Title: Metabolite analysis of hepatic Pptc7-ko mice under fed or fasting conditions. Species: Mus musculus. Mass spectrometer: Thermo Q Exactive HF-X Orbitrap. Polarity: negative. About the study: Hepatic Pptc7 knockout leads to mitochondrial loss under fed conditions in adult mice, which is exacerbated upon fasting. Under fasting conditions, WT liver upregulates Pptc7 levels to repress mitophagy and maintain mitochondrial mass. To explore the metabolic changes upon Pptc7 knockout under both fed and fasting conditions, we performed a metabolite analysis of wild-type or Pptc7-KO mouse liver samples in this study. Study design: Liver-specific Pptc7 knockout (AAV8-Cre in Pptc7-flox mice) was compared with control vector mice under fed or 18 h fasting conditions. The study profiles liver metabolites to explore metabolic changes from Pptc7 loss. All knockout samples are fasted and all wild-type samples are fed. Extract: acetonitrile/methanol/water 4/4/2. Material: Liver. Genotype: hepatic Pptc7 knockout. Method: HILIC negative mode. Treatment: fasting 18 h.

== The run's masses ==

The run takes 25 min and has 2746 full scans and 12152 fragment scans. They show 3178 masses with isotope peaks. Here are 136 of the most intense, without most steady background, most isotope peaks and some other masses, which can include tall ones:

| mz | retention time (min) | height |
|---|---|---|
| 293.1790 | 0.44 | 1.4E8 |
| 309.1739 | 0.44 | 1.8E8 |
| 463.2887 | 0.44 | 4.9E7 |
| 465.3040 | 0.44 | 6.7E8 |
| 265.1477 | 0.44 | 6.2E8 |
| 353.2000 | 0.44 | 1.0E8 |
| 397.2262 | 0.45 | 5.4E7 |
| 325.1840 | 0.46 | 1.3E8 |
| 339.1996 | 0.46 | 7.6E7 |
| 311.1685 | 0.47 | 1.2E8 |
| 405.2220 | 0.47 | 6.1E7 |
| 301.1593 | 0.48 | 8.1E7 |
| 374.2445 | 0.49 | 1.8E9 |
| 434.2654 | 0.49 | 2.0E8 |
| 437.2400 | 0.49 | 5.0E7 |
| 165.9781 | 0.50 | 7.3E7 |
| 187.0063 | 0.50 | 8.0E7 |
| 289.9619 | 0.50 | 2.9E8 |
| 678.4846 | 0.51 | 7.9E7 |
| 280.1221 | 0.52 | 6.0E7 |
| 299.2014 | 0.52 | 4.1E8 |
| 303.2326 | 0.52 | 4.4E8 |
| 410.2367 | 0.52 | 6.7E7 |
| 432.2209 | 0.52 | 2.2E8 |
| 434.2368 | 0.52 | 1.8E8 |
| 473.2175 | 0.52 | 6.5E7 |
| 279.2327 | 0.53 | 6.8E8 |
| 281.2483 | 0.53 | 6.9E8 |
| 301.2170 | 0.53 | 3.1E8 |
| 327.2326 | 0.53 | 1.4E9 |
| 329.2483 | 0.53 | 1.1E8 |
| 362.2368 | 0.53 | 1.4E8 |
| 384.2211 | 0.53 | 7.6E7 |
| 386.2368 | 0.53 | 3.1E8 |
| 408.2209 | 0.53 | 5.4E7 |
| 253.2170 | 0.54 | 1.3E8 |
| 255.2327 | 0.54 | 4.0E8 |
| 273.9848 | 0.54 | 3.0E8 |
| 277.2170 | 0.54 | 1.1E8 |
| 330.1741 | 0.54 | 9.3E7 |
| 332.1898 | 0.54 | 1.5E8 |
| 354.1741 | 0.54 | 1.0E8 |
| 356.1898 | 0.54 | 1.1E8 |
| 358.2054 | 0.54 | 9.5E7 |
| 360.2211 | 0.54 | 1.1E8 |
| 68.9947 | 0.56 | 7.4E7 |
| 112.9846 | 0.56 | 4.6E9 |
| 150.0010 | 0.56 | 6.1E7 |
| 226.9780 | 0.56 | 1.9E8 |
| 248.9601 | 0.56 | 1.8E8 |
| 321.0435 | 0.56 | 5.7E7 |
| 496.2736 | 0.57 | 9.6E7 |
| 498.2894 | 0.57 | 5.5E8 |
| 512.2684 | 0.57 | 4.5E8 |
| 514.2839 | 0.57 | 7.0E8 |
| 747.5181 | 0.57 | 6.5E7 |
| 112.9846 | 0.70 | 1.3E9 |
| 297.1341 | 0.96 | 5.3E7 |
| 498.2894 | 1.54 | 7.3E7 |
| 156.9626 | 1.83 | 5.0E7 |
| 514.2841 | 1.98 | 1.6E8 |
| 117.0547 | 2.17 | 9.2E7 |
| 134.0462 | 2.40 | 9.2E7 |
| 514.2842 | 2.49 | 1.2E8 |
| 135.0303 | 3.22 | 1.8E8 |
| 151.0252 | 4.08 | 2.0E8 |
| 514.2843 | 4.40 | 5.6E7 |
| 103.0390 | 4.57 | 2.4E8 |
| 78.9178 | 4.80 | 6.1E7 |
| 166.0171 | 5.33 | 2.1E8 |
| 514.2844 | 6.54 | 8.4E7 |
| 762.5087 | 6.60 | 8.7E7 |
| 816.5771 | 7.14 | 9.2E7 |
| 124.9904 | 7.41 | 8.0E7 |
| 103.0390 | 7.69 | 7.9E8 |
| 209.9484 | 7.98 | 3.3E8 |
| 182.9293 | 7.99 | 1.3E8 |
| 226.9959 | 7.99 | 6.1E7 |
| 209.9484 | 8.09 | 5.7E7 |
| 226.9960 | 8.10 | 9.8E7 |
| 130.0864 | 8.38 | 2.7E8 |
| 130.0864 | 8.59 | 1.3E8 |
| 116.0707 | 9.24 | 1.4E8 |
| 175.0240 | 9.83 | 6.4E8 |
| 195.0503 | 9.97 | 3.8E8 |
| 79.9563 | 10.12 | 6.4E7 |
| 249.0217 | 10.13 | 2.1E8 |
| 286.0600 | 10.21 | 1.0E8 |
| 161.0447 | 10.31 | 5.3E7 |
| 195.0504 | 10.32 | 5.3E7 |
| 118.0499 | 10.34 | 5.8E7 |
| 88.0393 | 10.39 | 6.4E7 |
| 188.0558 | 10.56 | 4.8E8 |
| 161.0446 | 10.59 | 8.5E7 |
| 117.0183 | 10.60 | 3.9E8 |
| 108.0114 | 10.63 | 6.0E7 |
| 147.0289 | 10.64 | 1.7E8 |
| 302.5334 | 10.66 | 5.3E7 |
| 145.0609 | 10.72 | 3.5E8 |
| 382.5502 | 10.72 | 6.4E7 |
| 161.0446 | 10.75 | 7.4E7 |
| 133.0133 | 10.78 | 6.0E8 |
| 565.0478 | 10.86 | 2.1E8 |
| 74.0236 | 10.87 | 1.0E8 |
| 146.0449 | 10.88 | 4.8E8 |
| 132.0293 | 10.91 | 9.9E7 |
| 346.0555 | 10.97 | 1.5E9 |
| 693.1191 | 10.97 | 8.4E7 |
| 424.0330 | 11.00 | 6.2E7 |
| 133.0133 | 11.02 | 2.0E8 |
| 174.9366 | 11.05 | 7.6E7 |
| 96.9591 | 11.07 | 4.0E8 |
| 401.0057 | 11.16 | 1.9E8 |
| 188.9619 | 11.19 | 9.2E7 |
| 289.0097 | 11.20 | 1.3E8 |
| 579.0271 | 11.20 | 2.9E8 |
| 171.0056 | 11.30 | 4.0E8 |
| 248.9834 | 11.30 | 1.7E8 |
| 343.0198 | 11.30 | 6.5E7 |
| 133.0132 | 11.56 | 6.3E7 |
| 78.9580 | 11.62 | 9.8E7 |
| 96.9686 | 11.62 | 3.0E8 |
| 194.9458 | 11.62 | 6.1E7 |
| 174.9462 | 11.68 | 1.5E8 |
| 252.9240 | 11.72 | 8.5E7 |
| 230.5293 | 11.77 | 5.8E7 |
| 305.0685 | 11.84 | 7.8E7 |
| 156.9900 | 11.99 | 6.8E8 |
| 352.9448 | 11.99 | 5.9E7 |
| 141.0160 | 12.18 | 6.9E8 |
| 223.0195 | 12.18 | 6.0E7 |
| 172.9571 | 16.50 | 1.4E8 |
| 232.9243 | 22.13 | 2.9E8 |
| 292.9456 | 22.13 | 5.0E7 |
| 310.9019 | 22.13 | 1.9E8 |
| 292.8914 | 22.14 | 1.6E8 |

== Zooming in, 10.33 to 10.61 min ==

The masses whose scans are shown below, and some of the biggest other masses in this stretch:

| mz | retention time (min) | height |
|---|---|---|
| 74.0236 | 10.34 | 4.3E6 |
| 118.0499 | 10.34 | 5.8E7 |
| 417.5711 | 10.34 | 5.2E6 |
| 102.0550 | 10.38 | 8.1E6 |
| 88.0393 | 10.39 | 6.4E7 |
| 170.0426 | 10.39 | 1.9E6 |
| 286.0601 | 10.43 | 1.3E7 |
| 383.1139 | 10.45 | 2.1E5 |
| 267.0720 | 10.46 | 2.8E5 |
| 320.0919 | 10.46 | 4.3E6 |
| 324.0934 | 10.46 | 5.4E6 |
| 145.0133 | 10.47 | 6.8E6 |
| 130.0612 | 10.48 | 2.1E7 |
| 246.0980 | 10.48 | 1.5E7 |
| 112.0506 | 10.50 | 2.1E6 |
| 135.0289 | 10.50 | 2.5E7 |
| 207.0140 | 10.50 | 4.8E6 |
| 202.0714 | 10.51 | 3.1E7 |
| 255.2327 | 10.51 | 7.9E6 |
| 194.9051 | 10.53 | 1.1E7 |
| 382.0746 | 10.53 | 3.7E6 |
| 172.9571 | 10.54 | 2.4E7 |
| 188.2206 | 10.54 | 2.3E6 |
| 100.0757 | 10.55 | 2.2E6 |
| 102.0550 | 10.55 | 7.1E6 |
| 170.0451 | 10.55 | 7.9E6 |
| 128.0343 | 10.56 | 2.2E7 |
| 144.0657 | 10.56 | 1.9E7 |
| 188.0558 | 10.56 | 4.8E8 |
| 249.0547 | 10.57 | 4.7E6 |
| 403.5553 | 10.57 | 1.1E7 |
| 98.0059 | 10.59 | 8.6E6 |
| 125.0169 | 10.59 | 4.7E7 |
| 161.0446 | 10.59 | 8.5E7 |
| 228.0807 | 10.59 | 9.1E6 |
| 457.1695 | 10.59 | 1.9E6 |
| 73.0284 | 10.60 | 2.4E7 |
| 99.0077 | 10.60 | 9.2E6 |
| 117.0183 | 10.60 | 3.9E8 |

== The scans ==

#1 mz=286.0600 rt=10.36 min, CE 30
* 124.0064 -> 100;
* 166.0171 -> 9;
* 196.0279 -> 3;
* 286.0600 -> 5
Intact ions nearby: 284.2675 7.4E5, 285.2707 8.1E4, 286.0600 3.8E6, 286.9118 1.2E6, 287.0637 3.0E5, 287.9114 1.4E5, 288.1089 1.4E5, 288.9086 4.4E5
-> C8H16NO8S-; most likely C8H17NO8S as [M-H]-. No structure assigned.
Peaks: m/z 124.0064 C2H6NO3S-; m/z 166.0171 C4H8NO4S-; m/z 286.0600 C8H16NO8S- precursor

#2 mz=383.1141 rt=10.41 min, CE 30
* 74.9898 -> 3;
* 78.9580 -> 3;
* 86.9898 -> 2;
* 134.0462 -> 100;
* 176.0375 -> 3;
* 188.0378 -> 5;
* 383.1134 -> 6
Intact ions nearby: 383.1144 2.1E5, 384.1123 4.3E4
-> C14H20N6O5S, seen as [M-H]-. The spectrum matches S-adenosylhomocysteine, Nc1ncnc2c1ncn2C1OC(CSCCC(N)C(=O)O)C(O)C1O (MSI level 2).
Peaks: m/z 74.9898 C2H3OS-; m/z 86.9898 C3H3OS-; m/z 134.0462 C5H4N5- deprotonated adenine; m/z 176.0375 C6H10NO3S-; m/z 188.0378 C7H10NO3S-; m/z 383.1134 C14H19N6O5S- precursor

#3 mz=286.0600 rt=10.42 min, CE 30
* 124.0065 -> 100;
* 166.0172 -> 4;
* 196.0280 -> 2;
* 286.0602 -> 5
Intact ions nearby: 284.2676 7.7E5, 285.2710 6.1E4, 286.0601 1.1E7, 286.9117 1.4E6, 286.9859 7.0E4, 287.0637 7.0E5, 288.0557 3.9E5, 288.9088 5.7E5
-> C8H16NO8S-; most likely C8H17NO8S as [M-H]-. No structure assigned.
Peaks: m/z 124.0065 C2H6NO3S-; m/z 166.0172 C4H8NO4S-; m/z 286.0602 C8H16NO8S- precursor

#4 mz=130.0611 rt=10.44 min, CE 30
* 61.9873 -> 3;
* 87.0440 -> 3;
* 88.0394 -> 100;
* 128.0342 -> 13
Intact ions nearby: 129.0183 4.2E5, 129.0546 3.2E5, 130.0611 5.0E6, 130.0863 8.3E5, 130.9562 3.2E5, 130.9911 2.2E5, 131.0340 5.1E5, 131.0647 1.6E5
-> C4H8N3O2-; most likely C4H9N3O2 as [M-H]-. No structure assigned.
Peaks: m/z 88.0394 C3H6NO2-
Structure candidates for C4H9N3O2 [M-H]-, most likely first: 2-carbamimidamidopropanoic acid, CC(NC(=N)N)C(=O)O (10%); Creatine, CN(CC(=O)O)C(=N)N (8%); something else (82%)

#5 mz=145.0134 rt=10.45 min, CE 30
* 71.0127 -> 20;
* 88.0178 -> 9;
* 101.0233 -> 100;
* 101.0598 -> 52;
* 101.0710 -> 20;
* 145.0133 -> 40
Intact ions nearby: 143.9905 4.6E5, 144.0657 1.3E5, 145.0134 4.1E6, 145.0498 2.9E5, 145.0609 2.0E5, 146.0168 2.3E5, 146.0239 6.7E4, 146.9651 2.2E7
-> Ion formula C5H5O5-; adduct and structure open.
Peaks: m/z 71.0127 C3H3O2-; m/z 101.0233 C4H5O3-; m/z 145.0133 C5H5O5- precursor

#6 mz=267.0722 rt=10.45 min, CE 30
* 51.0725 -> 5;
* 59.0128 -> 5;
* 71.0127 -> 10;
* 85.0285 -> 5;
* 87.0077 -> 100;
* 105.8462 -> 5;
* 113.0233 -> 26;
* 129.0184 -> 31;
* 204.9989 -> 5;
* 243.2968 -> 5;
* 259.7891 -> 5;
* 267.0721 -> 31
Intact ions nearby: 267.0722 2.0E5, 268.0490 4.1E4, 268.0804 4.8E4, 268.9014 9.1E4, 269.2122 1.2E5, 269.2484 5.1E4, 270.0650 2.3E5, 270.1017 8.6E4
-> Ion formula C9H15O9-; adduct and structure open.
Peaks: m/z 59.0128 C2H3O2-; m/z 71.0127 C3H3O2-; m/z 85.0285 C4H5O2-; m/z 87.0077 C3H3O3-; m/z 113.0233 C5H5O3-; m/z 129.0184 C5H5O4-; m/z 267.0721 C9H15O9- precursor

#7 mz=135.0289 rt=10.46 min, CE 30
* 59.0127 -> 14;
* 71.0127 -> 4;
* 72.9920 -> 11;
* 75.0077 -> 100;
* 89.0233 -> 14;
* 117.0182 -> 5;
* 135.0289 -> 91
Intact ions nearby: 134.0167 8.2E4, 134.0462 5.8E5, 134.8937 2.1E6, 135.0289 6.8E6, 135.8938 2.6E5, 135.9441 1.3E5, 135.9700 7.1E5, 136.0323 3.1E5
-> [M-H]- of Threonic acid (C4H8O5); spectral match. O=C(O)C(O)C(O)CO.
Peaks: m/z 59.0127 C2H3O2- acetate or sugar cross-ring ion; m/z 71.0127 C3H3O2-; m/z 72.9920 C2HO3-; m/z 75.0077 C2H3O3-; m/z 89.0233 C3H5O3-; m/z 117.0182 C4H5O4-; m/z 135.0289 C4H7O5- precursor

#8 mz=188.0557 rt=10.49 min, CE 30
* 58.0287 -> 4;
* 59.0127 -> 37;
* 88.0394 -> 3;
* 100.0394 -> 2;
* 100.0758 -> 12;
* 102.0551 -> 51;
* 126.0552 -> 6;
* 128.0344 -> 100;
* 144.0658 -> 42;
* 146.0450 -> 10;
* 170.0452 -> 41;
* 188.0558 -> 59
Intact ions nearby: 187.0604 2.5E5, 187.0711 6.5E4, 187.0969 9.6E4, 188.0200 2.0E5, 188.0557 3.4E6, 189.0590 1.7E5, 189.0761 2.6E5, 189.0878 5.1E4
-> [M-H]-, C7H11NO5, C(=O)(O)C(CCC(=O)O)N=C(C)O, N-acetyl-dl-glutamic acid [level 2].
Peaks: m/z 58.0287 C2H4NO-; m/z 59.0127 C2H3O2- acetate or sugar cross-ring ion; m/z 100.0394 C4H6NO2-; m/z 100.0758 C5H10NO-; m/z 102.0551 C4H8NO2-; m/z 126.0552 C6H8NO2-; m/z 128.0344 C5H6NO3- from *CC(N=C(C)O)C(=O)O; m/z 144.0658 C6H10NO3-; m/z 146.0450 C5H8NO4-; m/z 170.0452 C7H8NO4-; m/z 188.0558 C7H10NO5- precursor

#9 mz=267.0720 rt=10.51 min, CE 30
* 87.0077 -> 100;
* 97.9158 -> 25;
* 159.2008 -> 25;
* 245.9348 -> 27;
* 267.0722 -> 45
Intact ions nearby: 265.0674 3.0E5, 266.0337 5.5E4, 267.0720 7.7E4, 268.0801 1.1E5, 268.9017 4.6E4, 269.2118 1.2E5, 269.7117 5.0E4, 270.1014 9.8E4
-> Ion formula C9H15O9-; adduct and structure open.
Peaks: m/z 87.0077 C3H3O3-; m/z 267.0722 C9H15O9- precursor

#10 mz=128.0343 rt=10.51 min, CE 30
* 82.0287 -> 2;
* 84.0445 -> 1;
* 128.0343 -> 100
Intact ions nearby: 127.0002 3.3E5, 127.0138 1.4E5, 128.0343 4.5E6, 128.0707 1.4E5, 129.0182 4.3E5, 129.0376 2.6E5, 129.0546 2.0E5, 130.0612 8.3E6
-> Comes out with scan 8, whose fragments include this mass, so it may be a piece broken off in the ion source. Without that clue: Ion formula C5H6NO3-; adduct and structure open.
Peaks: m/z 82.0287 C4H4NO-; m/z 84.0445 C4H6NO-; m/z 128.0343 C5H6NO3- precursor

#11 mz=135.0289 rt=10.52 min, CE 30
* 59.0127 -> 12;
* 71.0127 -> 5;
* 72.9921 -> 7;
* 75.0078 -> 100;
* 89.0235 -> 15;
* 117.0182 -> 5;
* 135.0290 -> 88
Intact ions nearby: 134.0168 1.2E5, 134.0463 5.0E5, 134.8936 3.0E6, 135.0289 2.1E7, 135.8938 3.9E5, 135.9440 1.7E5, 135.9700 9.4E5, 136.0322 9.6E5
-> Ion formula C4H7O5-; adduct and structure open.
Peaks: m/z 59.0127 C2H3O2-; m/z 71.0127 C3H3O2-; m/z 72.9921 C2HO3-; m/z 75.0078 C2H3O3-; m/z 89.0235 C3H5O3-; m/z 117.0182 C4H5O4-; m/z 135.0290 C4H7O5- precursor

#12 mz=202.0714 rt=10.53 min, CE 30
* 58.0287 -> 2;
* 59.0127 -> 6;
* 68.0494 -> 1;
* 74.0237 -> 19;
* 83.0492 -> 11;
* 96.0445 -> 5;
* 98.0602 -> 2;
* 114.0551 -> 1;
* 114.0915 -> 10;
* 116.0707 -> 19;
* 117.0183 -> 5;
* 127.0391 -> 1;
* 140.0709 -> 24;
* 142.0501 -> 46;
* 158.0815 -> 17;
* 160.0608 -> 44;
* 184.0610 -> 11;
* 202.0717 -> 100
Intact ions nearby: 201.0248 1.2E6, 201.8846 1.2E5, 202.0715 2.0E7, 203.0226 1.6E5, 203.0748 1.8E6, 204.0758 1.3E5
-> Ion formula C8H12NO5-; adduct and structure open. Likely class: Carboxylic acids and derivatives.
Peaks: m/z 58.0287 C2H4NO-; m/z 59.0127 C2H3O2-; m/z 74.0237 C2H4NO2-; m/z 83.0492 C5H7O-; m/z 96.0445 C5H6NO-; m/z 98.0602 C5H8NO-; m/z 114.0915 C6H12NO-; m/z 116.0707 C5H10NO2-; m/z 117.0183 C4H5O4-; m/z 140.0709 C7H10NO2-; m/z 142.0501 C6H8NO3-; m/z 158.0815 C7H12NO3-; m/z 160.0608 C6H10NO4-; m/z 184.0610 C8H10NO4-; m/z 202.0717 C8H12NO5- precursor

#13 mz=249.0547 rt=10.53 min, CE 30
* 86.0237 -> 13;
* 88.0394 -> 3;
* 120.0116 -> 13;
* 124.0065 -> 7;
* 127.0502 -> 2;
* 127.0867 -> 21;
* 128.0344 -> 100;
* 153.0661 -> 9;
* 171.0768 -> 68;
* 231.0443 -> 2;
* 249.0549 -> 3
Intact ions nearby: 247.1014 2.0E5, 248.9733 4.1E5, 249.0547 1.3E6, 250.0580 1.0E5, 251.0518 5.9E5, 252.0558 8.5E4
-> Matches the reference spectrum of gamma-Glutamylcysteine. Formula C8H14N2O5S, ion [M-H]-, structure NC(CCC(O)=NC(CS)C(=O)O)C(=O)O.
Peaks: m/z 86.0237 C3H4NO2-; m/z 120.0116 C3H6NO2S-; m/z 127.0867 C6H11N2O-; m/z 128.0344 C5H6NO3-; m/z 153.0661 C7H9N2O2-; m/z 171.0768 C7H11N2O3-; m/z 249.0549 C8H13N2O5S- precursor

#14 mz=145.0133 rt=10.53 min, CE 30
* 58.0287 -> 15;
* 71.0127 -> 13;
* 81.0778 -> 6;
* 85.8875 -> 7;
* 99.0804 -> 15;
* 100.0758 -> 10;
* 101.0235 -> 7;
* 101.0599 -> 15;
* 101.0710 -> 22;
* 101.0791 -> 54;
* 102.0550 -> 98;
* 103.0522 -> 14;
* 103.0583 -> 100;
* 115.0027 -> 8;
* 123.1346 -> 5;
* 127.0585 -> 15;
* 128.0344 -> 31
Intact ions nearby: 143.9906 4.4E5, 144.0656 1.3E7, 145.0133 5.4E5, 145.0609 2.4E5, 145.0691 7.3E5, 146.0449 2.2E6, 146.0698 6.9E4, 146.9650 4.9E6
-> Ion formula probably C5H5O5-. A better scan would help confirm this. Some main peaks are unassigned, so the spectrum may be mixed. The spectrum may be mixed.

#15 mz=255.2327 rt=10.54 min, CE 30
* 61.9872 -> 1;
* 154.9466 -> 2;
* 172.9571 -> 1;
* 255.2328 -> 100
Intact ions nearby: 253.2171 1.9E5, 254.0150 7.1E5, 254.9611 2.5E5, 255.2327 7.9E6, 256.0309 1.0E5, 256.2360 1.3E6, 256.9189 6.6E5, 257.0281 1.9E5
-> Ion formula C16H31O2-; adduct and structure open. Possibly formed in the source.

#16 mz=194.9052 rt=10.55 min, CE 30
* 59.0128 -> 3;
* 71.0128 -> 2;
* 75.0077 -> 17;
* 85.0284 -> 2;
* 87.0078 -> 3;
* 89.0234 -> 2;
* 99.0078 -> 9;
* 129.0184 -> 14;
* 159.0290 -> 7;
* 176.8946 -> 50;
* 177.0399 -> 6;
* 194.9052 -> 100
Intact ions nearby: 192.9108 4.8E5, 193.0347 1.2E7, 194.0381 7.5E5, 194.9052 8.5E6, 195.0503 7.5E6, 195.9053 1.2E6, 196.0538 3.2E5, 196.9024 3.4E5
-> Reads as inorganic or metal-containing ion. A better scan would help confirm this.

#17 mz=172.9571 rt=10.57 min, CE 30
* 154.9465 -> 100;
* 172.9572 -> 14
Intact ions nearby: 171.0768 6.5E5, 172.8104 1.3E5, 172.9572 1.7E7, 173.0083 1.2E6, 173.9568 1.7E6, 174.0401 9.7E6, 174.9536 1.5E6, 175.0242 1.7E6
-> Reads as inorganic or metal-containing ion.

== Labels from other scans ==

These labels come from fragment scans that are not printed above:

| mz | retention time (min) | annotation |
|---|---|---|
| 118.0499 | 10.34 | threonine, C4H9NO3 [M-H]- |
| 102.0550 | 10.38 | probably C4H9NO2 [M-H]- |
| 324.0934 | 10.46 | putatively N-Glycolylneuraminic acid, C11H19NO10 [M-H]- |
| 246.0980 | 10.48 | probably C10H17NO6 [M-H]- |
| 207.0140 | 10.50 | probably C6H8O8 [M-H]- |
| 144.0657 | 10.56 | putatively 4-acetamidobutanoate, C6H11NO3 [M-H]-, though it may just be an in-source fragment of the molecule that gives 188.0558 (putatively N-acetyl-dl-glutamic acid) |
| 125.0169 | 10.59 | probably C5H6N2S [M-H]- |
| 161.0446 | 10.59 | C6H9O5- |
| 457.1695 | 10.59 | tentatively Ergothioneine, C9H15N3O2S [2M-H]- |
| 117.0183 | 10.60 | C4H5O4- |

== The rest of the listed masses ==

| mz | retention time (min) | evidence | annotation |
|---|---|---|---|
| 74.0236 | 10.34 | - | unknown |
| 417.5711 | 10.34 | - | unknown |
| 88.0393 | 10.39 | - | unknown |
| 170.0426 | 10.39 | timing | probably [M-H+HCOONa]- of the molecule that gives 102.0550 (C4H9NO2) |
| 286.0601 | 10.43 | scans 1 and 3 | probably C8H17NO8S [M-H]- |
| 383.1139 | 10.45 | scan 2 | putatively S-adenosylhomocysteine, C14H20N6O5S [M-H]- |
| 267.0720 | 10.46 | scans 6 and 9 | C9H15O9- |
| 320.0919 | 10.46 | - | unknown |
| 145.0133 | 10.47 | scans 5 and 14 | C5H5O5- |
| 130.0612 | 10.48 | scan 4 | probably C4H9N3O2 [M-H]- |
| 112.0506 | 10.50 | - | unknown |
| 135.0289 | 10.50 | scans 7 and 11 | putatively Threonic acid, C4H8O5 [M-H]- |
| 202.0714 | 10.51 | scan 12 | C8H12NO5- |
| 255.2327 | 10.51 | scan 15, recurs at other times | probably C16H31O2- (perhaps background, or a peak's tail) |
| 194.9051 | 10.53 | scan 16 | probably an inorganic or metal-containing ion |
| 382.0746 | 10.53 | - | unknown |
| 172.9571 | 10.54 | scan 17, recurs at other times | probably an inorganic or metal-containing ion (perhaps background, or a peak's tail) |
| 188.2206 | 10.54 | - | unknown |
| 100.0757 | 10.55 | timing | probably an in-source fragment of the molecule that gives 188.0558 (putatively N-acetyl-dl-glutamic acid) |
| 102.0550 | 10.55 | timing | probably an in-source fragment of the molecule that gives 188.0558 (putatively N-acetyl-dl-glutamic acid) |
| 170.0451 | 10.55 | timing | probably [M-H-H2O]- of the molecule that gives 188.0558 (putatively N-acetyl-dl-glutamic acid) |
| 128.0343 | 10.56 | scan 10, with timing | C5H6NO3-, probably an in-source fragment of the molecule that gives 188.0558 (putatively N-acetyl-dl-glutamic acid) |
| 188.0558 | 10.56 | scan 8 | putatively N-acetyl-dl-glutamic acid, C7H11NO5 [M-H]- |
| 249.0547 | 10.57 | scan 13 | putatively gamma-Glutamylcysteine, C8H14N2O5S [M-H]- |
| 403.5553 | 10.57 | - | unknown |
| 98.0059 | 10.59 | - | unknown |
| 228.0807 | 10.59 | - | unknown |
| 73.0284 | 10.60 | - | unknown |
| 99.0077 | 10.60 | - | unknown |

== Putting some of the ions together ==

- At 10.38 min, 2 masses probably come from one molecule, C4H9NO2: 102.0550 [M-H]- and 170.0426 [M-H+HCOONa]-.
- At 10.56 min, 5 masses probably come from one molecule, putatively N-acetyl-dl-glutamic acid (C7H11NO5): 188.0558 [M-H]-, 170.0451 [M-H-H2O]-, 100.0757 fragment, 102.0550 fragment and 128.0343 fragment.